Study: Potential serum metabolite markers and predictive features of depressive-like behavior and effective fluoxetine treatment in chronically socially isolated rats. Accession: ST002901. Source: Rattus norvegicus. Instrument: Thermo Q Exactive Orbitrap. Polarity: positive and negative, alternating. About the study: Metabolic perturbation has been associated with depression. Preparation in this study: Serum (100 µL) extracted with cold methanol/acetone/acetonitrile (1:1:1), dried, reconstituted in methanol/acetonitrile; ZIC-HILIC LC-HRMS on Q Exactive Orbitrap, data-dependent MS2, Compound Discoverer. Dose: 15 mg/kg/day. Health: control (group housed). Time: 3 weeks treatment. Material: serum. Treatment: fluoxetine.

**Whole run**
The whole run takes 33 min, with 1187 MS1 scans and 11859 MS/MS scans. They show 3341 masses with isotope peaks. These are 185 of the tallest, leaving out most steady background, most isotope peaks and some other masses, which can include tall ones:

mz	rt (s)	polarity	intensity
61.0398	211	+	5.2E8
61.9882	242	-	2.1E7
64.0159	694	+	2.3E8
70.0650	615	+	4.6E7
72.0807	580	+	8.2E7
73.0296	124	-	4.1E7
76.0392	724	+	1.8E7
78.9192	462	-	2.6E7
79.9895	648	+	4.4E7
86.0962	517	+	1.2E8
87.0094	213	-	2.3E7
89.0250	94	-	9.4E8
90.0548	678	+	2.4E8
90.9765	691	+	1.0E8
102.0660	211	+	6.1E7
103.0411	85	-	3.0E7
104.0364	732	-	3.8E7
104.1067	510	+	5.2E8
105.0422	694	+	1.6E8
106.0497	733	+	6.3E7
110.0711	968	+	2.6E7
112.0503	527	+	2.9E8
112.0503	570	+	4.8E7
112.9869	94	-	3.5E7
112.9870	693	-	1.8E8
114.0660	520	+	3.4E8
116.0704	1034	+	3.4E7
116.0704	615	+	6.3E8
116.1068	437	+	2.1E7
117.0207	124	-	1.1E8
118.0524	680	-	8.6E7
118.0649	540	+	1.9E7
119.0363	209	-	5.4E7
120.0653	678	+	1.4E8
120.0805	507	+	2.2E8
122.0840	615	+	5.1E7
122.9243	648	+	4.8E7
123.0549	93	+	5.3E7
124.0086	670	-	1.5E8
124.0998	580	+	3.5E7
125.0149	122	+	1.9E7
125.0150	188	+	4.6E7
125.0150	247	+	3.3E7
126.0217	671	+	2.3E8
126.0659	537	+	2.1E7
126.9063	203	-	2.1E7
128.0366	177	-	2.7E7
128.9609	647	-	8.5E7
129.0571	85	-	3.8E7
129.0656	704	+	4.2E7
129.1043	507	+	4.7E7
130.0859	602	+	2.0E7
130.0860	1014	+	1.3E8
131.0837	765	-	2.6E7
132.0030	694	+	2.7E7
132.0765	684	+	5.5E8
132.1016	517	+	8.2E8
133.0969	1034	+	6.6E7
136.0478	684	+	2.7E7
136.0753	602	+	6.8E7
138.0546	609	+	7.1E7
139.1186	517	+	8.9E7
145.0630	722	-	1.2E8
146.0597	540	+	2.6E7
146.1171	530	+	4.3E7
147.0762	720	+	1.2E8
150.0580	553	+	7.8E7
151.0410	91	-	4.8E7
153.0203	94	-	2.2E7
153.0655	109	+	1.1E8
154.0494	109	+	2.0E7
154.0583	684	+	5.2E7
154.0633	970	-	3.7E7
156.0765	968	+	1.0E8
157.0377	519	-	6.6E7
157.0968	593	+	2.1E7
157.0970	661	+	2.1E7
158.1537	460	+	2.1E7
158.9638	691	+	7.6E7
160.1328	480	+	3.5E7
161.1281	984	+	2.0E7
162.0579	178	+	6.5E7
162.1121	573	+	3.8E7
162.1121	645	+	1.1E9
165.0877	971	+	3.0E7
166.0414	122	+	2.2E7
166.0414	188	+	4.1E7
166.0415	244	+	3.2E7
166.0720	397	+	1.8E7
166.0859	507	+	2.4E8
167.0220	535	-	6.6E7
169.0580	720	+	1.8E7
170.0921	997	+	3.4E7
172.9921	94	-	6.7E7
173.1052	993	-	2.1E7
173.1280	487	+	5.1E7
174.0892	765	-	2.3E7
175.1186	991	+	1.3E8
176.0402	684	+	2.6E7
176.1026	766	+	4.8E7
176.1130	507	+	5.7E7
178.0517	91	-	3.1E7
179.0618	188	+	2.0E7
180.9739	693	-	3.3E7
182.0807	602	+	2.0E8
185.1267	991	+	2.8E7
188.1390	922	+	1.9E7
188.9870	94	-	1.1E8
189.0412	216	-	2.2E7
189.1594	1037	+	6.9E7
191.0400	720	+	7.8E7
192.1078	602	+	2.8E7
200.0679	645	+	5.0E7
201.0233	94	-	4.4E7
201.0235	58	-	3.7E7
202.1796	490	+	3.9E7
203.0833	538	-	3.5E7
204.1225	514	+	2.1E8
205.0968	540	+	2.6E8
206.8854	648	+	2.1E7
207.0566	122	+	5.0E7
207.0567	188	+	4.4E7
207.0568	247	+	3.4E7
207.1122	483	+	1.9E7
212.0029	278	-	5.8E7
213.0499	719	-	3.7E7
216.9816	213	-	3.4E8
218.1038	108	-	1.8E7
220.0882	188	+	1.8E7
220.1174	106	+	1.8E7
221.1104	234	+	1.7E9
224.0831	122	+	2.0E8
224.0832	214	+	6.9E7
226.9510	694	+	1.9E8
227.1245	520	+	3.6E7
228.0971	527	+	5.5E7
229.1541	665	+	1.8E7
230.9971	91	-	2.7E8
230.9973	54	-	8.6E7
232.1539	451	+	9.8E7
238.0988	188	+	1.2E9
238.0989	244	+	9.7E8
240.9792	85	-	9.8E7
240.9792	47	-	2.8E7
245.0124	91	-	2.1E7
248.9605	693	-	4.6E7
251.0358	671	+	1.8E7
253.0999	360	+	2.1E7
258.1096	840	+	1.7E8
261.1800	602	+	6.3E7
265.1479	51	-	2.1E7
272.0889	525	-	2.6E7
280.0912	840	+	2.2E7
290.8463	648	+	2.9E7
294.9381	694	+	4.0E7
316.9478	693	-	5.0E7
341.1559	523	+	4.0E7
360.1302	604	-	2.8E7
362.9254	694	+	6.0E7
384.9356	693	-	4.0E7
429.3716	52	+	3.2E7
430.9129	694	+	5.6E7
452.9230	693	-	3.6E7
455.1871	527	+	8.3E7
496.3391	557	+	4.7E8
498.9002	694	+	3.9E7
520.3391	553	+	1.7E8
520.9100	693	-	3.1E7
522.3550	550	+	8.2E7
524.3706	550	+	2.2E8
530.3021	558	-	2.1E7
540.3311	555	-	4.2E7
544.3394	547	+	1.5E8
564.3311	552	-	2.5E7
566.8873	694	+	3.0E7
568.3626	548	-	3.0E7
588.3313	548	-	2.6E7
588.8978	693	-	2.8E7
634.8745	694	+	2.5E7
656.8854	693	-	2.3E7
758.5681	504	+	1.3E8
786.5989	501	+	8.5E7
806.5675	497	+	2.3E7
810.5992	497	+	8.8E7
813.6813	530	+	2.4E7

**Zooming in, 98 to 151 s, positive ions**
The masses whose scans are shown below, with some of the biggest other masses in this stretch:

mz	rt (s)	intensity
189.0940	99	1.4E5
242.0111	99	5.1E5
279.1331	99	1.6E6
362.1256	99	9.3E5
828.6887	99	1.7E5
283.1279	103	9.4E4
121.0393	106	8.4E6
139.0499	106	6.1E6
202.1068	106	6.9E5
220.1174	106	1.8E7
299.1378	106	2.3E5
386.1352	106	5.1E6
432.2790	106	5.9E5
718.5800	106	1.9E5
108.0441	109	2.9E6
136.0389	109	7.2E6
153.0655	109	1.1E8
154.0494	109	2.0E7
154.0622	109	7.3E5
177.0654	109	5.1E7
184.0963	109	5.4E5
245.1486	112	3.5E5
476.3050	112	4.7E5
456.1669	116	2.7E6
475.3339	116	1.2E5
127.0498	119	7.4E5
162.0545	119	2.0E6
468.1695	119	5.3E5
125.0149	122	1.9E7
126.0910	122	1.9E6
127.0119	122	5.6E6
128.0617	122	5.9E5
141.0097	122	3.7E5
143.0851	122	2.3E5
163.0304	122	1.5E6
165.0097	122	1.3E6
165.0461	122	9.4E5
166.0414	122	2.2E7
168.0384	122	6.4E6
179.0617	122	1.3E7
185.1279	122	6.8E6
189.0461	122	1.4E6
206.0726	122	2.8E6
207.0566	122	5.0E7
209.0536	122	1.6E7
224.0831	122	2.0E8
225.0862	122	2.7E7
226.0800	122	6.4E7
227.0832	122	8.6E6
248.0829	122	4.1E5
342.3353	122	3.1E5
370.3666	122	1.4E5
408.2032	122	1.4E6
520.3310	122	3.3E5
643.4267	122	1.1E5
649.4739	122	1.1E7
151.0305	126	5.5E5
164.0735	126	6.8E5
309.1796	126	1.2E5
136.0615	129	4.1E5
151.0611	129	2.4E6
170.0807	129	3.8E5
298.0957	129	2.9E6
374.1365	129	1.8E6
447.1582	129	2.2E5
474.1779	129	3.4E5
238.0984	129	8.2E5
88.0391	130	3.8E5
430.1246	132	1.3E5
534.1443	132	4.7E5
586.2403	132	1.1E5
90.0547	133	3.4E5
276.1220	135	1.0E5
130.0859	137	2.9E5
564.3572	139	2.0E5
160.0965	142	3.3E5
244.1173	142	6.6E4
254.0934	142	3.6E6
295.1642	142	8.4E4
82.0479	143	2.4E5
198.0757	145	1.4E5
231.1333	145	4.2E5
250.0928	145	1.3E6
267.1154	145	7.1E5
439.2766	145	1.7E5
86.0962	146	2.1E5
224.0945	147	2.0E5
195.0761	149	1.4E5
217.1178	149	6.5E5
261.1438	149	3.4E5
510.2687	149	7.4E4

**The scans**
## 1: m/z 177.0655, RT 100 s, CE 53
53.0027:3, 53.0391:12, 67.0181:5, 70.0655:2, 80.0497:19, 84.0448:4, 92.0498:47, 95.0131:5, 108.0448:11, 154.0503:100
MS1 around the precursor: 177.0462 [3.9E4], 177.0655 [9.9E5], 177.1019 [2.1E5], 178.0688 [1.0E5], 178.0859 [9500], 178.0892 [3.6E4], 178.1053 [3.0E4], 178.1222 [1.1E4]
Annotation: Ion C9H9N2O2+, likely [M+H]+ of C9H8N2O2; structure open. Some main peaks are unassigned, so the spectrum may be mixed.

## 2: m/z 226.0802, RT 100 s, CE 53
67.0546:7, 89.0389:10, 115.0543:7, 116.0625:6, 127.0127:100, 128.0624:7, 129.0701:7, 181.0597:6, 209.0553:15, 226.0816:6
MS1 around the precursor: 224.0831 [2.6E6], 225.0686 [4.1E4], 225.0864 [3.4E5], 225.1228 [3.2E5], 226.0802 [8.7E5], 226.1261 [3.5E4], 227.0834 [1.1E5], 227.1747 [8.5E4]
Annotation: Composition C12H15ClNO+; not identified further. What was isolated is the M+2 isotope of that ion.

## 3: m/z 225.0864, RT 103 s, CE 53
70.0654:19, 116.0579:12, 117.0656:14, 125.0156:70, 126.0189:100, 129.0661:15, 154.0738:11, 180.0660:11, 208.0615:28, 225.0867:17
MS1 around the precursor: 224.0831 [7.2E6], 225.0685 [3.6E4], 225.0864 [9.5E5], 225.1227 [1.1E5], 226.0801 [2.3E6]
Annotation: Composition C12H15ClNO+; not identified further. What was isolated is the M+1 isotope of that ion.

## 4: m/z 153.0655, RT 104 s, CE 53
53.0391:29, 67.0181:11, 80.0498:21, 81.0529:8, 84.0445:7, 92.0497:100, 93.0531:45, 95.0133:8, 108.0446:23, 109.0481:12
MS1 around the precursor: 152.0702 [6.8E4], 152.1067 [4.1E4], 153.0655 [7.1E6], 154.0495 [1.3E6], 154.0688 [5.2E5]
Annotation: [M+H]+ of C7H8N2O2, probably N1-Methyl-4-pyridone-3-carboxamide, Cn1ccc(=O)c(C(N)=O)c1. Likely class: Pyridines and derivatives.
Possible structures for C7H8N2O2 [M+H]+ (probability):
N1-Methyl-4-pyridone-3-carboxamide, Cn1ccc(=O)c(C(N)=O)c1 (0.89)
N1-Methyl-2-pyridone-5-carboxamide, Cn1cc(C(N)=O)ccc1=O (0.03)
other (0.08)
Assigned peaks:
108.0446 C6H6NO+ (CH3NO lost)
95.0133 C5H3O2+ (C2H6N2 lost)
92.0497 C6H6N+ (CH3NO2 lost)
84.0445 C4H6NO+ (C3H3NO lost)
80.0498 C5H6N+ (C2H3NO2 lost)
67.0181 C4H3O+ (C3H6N2O lost)
53.0391 C4H5+ (C3H4N2O2 lost)

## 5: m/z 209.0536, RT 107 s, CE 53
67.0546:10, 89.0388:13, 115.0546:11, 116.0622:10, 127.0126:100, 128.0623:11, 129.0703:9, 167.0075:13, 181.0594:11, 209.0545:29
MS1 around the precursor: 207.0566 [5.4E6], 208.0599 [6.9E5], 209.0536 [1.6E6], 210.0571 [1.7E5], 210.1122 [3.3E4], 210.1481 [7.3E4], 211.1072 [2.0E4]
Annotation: Composition C12H12ClO+; not identified further. What was isolated is the M+2 isotope of that ion.

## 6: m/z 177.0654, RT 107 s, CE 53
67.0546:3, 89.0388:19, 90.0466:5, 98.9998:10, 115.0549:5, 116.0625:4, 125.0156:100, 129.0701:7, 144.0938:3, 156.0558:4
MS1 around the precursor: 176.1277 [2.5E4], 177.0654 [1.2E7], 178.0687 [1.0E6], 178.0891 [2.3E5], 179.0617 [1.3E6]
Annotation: Composition C9H9N2O2+; not identified further. This ion alone may not settle the call. Some main peaks are unassigned, so the spectrum may be mixed.

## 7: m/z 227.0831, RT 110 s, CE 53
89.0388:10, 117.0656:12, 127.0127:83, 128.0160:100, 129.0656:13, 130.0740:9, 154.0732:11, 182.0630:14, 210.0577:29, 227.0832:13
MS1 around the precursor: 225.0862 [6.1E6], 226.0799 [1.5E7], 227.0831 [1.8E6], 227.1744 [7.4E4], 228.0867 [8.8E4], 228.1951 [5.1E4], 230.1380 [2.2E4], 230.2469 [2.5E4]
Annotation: Likely iron adduct ion: FeC9H19N2O+. This scan alone may not settle the call.

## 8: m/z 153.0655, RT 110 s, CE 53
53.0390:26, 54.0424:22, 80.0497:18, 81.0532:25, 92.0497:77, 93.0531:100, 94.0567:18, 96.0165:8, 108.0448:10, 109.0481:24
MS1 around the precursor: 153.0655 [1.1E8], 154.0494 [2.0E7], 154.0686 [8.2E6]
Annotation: [M+H]+ of C7H8N2O2, probably N1-Methyl-4-pyridone-3-carboxamide, Cn1ccc(=O)c(C(N)=O)c1. Some main peaks are unassigned, so the spectrum may be mixed.

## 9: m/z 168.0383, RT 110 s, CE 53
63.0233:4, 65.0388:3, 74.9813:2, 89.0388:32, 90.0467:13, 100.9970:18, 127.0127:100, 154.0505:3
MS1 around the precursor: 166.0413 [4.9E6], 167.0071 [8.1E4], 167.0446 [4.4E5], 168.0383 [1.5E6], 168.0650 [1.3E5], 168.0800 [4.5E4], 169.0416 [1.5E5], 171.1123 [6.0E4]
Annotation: Composition C9H9ClN+; not identified further. What was isolated is the M+2 isotope of that ion.

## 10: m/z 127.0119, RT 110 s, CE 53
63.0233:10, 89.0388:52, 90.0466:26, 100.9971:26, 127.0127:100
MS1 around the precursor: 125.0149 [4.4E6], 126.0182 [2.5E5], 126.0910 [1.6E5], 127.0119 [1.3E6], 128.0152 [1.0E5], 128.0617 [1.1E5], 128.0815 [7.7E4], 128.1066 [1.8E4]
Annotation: Composition C7H6Cl+; not identified further. What was isolated is the M+2 isotope of that ion.

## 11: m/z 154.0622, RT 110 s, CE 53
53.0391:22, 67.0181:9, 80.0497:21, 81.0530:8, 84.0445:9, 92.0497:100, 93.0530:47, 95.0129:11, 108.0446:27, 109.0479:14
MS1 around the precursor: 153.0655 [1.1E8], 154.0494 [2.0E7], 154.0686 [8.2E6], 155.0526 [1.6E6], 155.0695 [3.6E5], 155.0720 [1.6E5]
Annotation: Best ion formula, uncertain: C6H8N3O2+. The spectrum may be mixed.

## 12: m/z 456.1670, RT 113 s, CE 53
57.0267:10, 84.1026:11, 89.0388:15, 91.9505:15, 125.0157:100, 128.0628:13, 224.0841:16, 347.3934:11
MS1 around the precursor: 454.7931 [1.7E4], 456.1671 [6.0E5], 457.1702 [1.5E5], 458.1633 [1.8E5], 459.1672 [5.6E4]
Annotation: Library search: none. Candidate ion formulas, none certain: C24H27ClN3O4+, score 0.42.

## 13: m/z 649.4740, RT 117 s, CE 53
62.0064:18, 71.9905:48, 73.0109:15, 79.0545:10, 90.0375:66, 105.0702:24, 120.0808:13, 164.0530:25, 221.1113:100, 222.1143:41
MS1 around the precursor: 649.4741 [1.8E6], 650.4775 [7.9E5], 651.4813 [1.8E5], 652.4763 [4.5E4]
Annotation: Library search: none. No formula scored well.

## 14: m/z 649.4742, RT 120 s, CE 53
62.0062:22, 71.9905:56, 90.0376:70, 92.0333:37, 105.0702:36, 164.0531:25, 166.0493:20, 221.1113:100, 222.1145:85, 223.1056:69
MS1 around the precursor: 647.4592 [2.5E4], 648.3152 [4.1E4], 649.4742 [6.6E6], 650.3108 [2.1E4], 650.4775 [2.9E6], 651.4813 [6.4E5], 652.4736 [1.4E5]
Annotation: Best formula C34H61FN8OS as [M+H]+; not identified further.
Assigned peaks:
221.1113 C12H17N2S+
164.0531 C9H10NS+
105.0702 C8H9+
90.0376 C3H8NS+
71.9905 C2H2NS+
62.0062 CH4NS+

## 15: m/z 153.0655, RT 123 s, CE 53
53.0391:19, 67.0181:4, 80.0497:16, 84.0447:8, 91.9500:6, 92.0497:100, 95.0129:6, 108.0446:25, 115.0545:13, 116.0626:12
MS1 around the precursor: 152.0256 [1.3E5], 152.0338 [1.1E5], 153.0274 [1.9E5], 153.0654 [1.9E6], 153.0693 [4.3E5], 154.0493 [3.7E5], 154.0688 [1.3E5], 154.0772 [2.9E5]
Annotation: Level 3: C7H8N2O2 | [M+H]+ | Cn1ccc(=O)c(C(=N)O)c1 or isomer.
Assigned peaks:
108.0446 C6H6NO+ (CH3NO lost)
95.0129 C5H3O2+ (C2H6N2 lost)
92.0497 C6H6N+ (CH3NO2 lost)
84.0447 C4H6NO+ (C3H3NO lost)
80.0497 C5H6N+ (C2H3NO2 lost)
67.0181 C4H3O+ (C3H6N2O lost)
53.0391 C4H5+ (C3H4N2O2 lost)

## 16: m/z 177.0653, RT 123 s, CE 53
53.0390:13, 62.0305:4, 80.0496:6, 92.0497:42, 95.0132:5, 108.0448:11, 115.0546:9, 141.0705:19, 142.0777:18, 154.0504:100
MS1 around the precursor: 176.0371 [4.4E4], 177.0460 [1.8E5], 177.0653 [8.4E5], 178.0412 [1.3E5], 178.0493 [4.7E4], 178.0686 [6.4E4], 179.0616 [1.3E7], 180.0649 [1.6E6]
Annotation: Best ion formula, uncertain: C9H9N2O2+. Some main peaks are unassigned, so the spectrum may be mixed.

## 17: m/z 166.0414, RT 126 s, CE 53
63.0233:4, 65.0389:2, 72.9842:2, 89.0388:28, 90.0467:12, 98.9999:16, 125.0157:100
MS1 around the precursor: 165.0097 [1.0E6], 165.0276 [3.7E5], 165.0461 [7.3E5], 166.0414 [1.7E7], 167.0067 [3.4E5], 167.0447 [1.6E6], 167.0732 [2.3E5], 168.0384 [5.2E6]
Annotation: Composition C9H9ClN+; not identified further.
Assigned peaks:
125.0157 C7H6Cl+ (C2H3N lost)
98.9999 C5H4Cl+ (C4H5N lost)
90.0467 C7H6+•
89.0388 C7H5+ (C2H4ClN lost)

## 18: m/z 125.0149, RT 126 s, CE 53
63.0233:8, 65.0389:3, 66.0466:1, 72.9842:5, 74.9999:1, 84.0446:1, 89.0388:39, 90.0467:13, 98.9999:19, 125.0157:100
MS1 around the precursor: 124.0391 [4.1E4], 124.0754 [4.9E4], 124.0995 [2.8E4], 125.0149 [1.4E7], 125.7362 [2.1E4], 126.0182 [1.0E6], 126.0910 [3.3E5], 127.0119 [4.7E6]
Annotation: Appears at about the same time as scan 17, whose fragments include this mass, so it may be a piece formed before the scan. Going by this scan only: Composition C7H6Cl+; not identified further.
Assigned peaks:
125.0157 C7H6Cl+ (precursor)
98.9999 C5H4Cl+ (C2H2 lost)
90.0467 C7H6+•
89.0388 C7H5+ (HCl lost)
72.9842 C3H2Cl+ (C4H4 lost)
65.0389 C5H5+ (C2HCl lost)
63.0233 C5H3+ (C2H3Cl lost)

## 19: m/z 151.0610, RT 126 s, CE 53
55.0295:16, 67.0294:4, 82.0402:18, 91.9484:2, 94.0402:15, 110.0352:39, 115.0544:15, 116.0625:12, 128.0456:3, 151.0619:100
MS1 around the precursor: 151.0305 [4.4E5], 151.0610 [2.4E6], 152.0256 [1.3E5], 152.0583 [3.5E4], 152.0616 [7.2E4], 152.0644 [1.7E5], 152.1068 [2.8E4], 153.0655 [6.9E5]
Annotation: Composition C6H7N4O+; not identified further.
Assigned peaks:
151.0619 C6H7N4O+ (precursor)
110.0352 C4H4N3O+ (C2H3N lost)
94.0402 C4H4N3+ (C2H3NO lost)
82.0402 C3H4N3+ (C3H3NO lost)
67.0294 C3H3N2+ (C3H4N2O lost)
55.0295 C2H3N2+ (C4H4N2O lost)

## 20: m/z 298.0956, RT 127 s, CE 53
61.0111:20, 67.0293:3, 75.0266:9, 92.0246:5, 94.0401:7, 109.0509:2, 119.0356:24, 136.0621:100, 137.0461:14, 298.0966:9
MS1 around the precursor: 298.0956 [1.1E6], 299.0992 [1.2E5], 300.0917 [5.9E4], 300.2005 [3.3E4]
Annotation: Neutral formula C11H15N5O3S ([M+H]+); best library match 5'-methylthioadenosine, SMILES CSCC1OC(n2cnc3c(N)ncnc32)C(O)C1O.
Assigned peaks:
298.0966 C11H16N5O3S+ (precursor)
137.0461 C5H5N4O+ (C6H11NO2S lost)
136.0621 C5H6N5+ protonated adenine
119.0356 C5H3N4+ (C6H13NO3S lost)
109.0509 C4H5N4+ (C7H11NO3S lost)
94.0401 C4H4N3+
92.0246 C4H2N3+
75.0266 C3H7S+
67.0293 C3H3N2+
61.0111 C2H5S+

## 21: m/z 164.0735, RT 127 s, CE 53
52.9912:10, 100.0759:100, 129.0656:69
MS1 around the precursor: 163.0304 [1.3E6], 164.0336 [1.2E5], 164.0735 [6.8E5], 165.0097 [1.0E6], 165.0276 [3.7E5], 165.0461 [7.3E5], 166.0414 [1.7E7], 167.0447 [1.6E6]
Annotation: Composition C6H14NO2S+; not identified further.
Assigned peaks:
100.0759 C5H10NO+ (CH4OS lost)

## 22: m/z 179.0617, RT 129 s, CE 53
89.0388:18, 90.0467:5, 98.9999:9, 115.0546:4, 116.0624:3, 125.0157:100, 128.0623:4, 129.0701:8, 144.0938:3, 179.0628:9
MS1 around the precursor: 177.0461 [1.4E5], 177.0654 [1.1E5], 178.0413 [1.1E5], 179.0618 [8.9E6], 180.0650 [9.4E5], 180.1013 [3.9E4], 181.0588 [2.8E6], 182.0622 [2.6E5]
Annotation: Composition C11H12Cl+; not identified further. Likely class: Benzene and substituted derivatives. May be an in-source fragment.
Assigned peaks:
179.0628 C11H12Cl+ (precursor)
129.0701 C10H9+ (CH3Cl lost)
125.0157 C7H6Cl+ (C4H6 lost)
115.0546 C9H7+ (C2H5Cl lost)
98.9999 C5H4Cl+ (C6H8 lost)
89.0388 C7H5+ (C4H7Cl lost)

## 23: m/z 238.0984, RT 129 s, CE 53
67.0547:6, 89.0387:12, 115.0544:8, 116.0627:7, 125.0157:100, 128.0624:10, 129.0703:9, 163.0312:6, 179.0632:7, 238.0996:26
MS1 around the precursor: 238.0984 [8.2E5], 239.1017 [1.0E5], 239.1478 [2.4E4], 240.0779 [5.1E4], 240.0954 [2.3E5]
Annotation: Composition C13H17ClNO+; not identified further. Likely class: Benzene and substituted derivatives.
Assigned peaks:
238.0996 C13H17ClNO+ (precursor)
179.0632 C11H12Cl+ (C2H5NO lost)
163.0312 C10H8Cl+ (C3H9NO lost)
129.0703 C10H9+ (C3H8ClNO lost)
128.0624 C10H8+•
125.0157 C7H6Cl+ (C6H11NO lost)
115.0544 C9H7+ (C4H10ClNO lost)
89.0387 C7H5+ (C6H12ClNO lost)
67.0547 C5H7+ (C8H10ClNO lost)

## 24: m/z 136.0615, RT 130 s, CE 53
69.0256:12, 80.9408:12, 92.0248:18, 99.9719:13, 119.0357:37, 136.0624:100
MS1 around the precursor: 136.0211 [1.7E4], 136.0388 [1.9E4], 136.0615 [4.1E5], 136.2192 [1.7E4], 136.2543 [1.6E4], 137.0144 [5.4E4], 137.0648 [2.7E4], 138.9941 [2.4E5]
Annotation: Appears at about the same time as scan 20, whose fragments include this mass, so it may be a piece broken off in the ion source. Going by this scan only: Composition C5H6N5+; not identified further. Likely class: Imidazopyrimidines.
Assigned peaks:
136.0624 C5H6N5+ (precursor)
119.0357 C5H3N4+ (NH3 lost)
92.0248 C4H2N3+ (CH4N2 lost)

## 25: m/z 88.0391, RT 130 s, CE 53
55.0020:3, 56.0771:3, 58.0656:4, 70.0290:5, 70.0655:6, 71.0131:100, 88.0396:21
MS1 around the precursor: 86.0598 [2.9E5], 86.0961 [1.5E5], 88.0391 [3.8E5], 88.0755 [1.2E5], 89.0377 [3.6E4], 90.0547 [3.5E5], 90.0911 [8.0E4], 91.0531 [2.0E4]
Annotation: Composition C3H6NO2+; not identified further.
Assigned peaks:
88.0396 C3H6NO2+ (precursor)
71.0131 C3H3O2+ (NH3 lost)
70.0290 C3H4NO+ (H2O lost)

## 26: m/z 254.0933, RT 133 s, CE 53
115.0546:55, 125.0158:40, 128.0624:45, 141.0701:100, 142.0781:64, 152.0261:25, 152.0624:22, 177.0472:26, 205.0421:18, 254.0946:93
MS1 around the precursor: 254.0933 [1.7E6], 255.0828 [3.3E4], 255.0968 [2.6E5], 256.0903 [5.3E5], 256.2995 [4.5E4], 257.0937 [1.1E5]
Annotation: Ion C13H17ClNO2+, likely [M+H]+ of C13H16ClNO2; structure open.
Possible structures for C13H16ClNO2 [M+H]+ (probability):
4-Hydroxyketamine, CNC1(c2ccccc2Cl)CC(O)CCC1=O (0.13)
Cyclohexanone, 2-(2-chlorophenyl)-6-hydroxy-2-(methylamino), CNC1(c2ccccc2Cl)CCCC(O)C1=O (0.12)
CNC1(c2ccccc2Cl)CCC(O)CC1=O (0.09)
other (0.66)
Assigned peaks:
254.0946 C13H17ClNO2+ (precursor)
205.0421 C12H10ClO+
177.0472 C11H10Cl+ (C2H7NO2 lost)
152.0624 C12H8+•
152.0261 C8H7ClN+ (C5H10O2 lost)
142.0781 C11H10+•
141.0701 C11H9+
128.0624 C10H8+•
125.0158 C7H6Cl+ (C6H11NO2 lost)
115.0546 C9H7+ (C4H10ClNO2 lost)

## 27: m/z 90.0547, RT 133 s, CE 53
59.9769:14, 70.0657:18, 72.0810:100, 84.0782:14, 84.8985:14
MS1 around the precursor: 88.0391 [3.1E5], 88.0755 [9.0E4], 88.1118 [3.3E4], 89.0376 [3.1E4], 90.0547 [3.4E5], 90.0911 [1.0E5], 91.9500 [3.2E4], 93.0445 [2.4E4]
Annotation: Composition C3H8NO2+; not identified further. Some main peaks are unassigned, so the spectrum may be mixed.

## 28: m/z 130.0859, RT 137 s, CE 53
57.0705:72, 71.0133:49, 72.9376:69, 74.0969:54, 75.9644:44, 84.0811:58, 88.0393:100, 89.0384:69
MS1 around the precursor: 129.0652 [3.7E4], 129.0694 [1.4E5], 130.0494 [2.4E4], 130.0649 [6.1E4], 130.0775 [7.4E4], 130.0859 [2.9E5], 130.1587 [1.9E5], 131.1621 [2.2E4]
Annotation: Composition C6H12NO2+; not identified further.
Assigned peaks:
88.0393 C3H6NO2+ (C3H6 lost)
84.0811 C5H10N+ (CH2O2 lost)
74.0969 C4H12N+ (C2O2 lost)
71.0133 C3H3O2+ (C3H9N lost)
57.0705 C4H9+ (C2H3NO2 lost)

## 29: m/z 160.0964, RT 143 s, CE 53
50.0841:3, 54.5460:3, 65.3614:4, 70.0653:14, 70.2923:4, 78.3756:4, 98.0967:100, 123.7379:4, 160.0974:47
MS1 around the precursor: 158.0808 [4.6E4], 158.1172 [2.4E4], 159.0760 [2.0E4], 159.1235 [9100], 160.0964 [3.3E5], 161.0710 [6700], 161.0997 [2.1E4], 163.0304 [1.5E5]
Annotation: Ion C7H14NO3+, likely [M+H]+ of C7H13NO3; structure open.
Assigned peaks:
160.0974 C7H14NO3+ (precursor)
98.0967 C6H12N+ (CH2O3 lost)
70.0653 C4H8N+ (C3H6O3 lost)

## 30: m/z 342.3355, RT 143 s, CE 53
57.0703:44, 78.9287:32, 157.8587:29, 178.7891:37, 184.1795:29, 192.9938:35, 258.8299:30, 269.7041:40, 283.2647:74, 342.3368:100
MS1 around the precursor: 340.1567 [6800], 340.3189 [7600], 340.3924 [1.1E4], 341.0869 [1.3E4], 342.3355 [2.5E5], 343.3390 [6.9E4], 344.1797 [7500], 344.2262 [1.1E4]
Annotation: Best ion formula, uncertain: C21H44NO2+.

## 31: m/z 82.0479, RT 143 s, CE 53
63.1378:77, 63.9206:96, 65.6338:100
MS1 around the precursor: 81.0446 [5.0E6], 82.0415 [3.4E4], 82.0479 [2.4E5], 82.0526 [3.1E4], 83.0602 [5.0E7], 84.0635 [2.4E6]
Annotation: Composition C4H5N2+; not identified further. What was isolated is the M+1 isotope of that ion.

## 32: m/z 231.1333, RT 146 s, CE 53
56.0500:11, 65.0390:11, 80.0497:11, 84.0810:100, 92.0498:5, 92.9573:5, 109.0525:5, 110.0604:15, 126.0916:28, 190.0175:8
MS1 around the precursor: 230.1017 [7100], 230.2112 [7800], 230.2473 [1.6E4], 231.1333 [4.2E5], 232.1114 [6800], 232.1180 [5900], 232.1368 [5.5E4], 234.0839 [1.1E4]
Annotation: [M+H]+ of C10H18N2O4, probably N,N'-Diacetyl-lysine, CC(=O)NCCCCC(NC(C)=O)C(=O)O. Likely class: Carboxylic acids and derivatives.
Possible structures for C10H18N2O4 [M+H]+ (probability):
N,N'-Diacetyl-lysine, CC(=O)NCCCCC(NC(C)=O)C(=O)O (0.75)
other (0.25)
Assigned peaks:
126.0916 C7H12NO+ (C3H7NO3 lost)
110.0604 C6H8NO+ (C4H11NO3 lost)
92.0498 C6H6N+
84.0810 C5H10N+ (C5H9NO4 lost)
80.0497 C5H6N+ (C5H13NO4 lost)
65.0390 C5H5+ (C5H14N2O4 lost)
56.0500 C3H6N+ (C7H13NO4 lost)

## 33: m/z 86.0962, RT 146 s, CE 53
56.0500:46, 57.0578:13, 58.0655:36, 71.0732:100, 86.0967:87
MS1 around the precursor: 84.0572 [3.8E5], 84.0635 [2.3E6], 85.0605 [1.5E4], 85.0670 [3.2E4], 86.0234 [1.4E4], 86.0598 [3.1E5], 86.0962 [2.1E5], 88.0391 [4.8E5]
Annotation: Composition C5H12N+; not identified further. Likely class: Organonitrogen compounds.
Assigned peaks:
86.0967 C5H12N+ (precursor)
58.0655 C3H8N+ (C2H4 lost)
56.0500 C3H6N+ (C2H6 lost)

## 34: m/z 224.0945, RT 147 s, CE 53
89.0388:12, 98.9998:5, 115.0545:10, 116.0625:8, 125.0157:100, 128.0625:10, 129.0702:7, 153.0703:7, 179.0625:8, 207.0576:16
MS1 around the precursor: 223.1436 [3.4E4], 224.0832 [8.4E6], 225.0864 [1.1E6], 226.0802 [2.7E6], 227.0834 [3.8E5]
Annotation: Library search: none. No formula scored well. The spectrum may be mixed.

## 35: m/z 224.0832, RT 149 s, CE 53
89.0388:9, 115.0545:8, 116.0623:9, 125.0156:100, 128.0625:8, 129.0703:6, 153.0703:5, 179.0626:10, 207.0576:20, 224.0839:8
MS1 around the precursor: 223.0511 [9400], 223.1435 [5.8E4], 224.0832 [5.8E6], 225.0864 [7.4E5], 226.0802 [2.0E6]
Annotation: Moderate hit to Norketamine, NC1(c2ccccc2Cl)CCCCC1=O; C12H14ClNO as [M+H]+. The formula is firmer than the structure. Belongs to Benzene and substituted derivatives.
Assigned peaks:
224.0839 C12H15ClNO+ (precursor)
207.0576 C12H12ClO+ (NH3 lost)
179.0626 C11H12Cl+ (CH3NO lost)
129.0703 C10H9+ (C2H6ClNO lost)
125.0156 C7H6Cl+ (C5H9NO lost)
115.0545 C9H7+ (C3H8ClNO lost)

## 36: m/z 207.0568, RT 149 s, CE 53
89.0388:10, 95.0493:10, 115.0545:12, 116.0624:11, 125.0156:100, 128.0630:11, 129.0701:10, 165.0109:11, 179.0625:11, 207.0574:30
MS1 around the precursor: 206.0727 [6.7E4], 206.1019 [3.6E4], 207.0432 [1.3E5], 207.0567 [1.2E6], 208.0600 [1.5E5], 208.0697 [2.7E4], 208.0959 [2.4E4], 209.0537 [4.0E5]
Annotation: Elutes with scan 35, and together they fit one molecule, C12H14ClNO, as [M+H]+ there and [M+H-NH3]+ here. The ion is then C12H12ClO+.
Assigned peaks:
207.0574 C12H12ClO+ (precursor)
179.0625 C11H12Cl+ (CO lost)
165.0109 C9H6ClO+ (C3H6 lost)
129.0701 C10H9+ (C2H3ClO lost)
128.0630 C10H8+•
125.0156 C7H6Cl+ (C5H6O lost)
116.0624 C9H8+•
115.0545 C9H7+ (C3H5ClO lost)
95.0493 C6H7O+ (C6H5Cl lost)
89.0388 C7H5+ (C5H7ClO lost)

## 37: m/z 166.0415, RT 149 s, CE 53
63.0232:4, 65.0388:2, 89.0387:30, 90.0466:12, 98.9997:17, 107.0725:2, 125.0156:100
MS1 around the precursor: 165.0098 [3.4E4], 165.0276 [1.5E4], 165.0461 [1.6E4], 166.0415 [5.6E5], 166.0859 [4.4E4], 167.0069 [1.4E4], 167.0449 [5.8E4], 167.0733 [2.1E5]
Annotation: Composition C9H9ClN+; not identified further.
Assigned peaks:
125.0156 C7H6Cl+ (C2H3N lost)
98.9997 C5H4Cl+ (C4H5N lost)
90.0466 C7H6+•
89.0387 C7H5+ (C2H4ClN lost)

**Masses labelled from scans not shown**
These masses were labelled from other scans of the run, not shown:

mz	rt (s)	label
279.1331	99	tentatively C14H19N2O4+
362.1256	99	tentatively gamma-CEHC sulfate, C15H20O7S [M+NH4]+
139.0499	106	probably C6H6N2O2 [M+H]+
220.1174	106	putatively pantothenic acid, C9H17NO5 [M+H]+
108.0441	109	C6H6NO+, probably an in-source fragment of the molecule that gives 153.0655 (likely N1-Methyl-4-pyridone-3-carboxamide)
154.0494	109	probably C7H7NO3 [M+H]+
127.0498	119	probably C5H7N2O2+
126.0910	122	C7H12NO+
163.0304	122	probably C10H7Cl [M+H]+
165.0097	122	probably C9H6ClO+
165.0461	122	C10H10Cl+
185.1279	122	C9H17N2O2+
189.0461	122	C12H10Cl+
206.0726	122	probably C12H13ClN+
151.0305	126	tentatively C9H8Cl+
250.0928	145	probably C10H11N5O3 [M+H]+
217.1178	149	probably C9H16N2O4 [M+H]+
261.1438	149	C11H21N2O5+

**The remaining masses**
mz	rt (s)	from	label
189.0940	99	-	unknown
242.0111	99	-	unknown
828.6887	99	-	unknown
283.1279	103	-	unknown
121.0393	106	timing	probably [M+H-H2O]+ of the molecule that gives 139.0499 (C6H6N2O2)
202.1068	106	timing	probably [M+H-H2O]+ of the molecule that gives 220.1174 (putatively pantothenic acid)
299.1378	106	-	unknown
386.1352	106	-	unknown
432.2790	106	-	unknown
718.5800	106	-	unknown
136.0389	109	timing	probably [M+H-H2O]+ of the molecule that gives 154.0494 (C7H7NO3)
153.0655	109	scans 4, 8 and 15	likely N1-Methyl-4-pyridone-3-carboxamide, C7H8N2O2 [M+H]+
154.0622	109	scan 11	tentatively C6H8N3O2+ (the spectrum may be mixed)
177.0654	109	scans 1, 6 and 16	probably C9H8N2O2 [M+H]+ (the spectrum may be mixed)
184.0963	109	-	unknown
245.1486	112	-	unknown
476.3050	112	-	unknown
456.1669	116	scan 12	unknown
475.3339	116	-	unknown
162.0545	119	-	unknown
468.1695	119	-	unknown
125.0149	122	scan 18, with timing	C7H6Cl+, probably an in-source fragment of the molecule that gives 224.0831 (tentatively Norketamine or an isomer)
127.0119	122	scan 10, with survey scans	probably an isotope peak of 125.0149
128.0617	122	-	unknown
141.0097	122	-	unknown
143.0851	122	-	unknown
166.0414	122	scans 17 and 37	C9H9ClN+
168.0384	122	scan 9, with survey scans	probably an isotope peak of 166.0414
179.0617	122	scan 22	C11H12Cl+
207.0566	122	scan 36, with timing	probably [M+H-NH3]+ of the molecule that gives 224.0831 (tentatively Norketamine or an isomer)
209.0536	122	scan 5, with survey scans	probably an isotope peak of 207.0566
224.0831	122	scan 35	tentatively Norketamine or an isomer, C12H14ClNO [M+H]+
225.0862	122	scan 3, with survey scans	probably an isotope peak of 224.0831
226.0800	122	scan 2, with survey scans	probably an isotope peak of 224.0831
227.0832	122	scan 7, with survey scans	probably an isotope peak of 224.0831
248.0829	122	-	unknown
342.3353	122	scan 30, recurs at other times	tentatively C21H44NO2+ (perhaps background, or a peak's tail)
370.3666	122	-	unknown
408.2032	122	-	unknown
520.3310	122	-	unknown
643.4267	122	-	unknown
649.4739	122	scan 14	probably C34H61FN8OS [M+H]+
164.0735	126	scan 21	C6H14NO2S+
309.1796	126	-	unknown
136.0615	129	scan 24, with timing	C5H6N5+, probably an in-source fragment of the molecule that gives 298.0957 (putatively 5'-methylthioadenosine)
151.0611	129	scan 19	C6H7N4O+
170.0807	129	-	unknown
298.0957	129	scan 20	putatively 5'-methylthioadenosine, C11H15N5O3S [M+H]+
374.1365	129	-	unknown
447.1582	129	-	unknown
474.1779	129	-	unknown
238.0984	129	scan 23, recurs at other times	C13H17ClNO+ (perhaps background, or a peak's tail)
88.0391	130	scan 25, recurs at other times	C3H6NO2+ (perhaps background, or a peak's tail)
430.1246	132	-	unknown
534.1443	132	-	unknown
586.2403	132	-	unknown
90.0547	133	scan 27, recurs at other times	probably C3H8NO2+ (the spectrum may be mixed) (perhaps background, or a peak's tail)
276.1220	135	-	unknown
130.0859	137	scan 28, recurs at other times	C6H12NO2+ (perhaps background, or a peak's tail)
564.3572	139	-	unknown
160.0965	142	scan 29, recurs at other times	probably C7H13NO3 [M+H]+ (perhaps background, or a peak's tail)
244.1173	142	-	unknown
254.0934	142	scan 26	probably C13H16ClNO2 [M+H]+
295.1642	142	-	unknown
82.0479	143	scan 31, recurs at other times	perhaps an isotope peak of C4H5N2+ (perhaps background, or a peak's tail)
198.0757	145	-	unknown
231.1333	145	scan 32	likely N,N'-Diacetyl-lysine, C10H18N2O4 [M+H]+
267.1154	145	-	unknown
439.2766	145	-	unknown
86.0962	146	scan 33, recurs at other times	C5H12N+ (perhaps background, or a peak's tail)
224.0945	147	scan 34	unknown
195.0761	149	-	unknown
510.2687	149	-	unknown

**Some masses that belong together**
- At 106 s, 2 masses probably come from one molecule, putatively pantothenic acid (C9H17NO5): 220.1174 [M+H]+ and 202.1068 [M+H-H2O]+.
- At 106 s, 2 masses probably come from one molecule, C6H6N2O2: 139.0499 [M+H]+ and 121.0393 [M+H-H2O]+.
- At 109 s, 2 masses probably come from one molecule, likely N1-Methyl-4-pyridone-3-carboxamide (C7H8N2O2): 153.0655 [M+H]+ and 108.0441 fragment.
- At 109 s, 2 masses probably come from one molecule, C7H7NO3: 154.0494 [M+H]+ and 136.0389 [M+H-H2O]+.
- At 122 s, 3 masses probably come from one molecule, tentatively Norketamine or an isomer (C12H14ClNO): 224.0831 [M+H]+, 207.0566 [M+H-NH3]+ and 125.0149 fragment.
- At 129 s, 2 masses probably come from one molecule, putatively 5'-methylthioadenosine (C11H15N5O3S): 298.0957 [M+H]+ and 136.0615 fragment.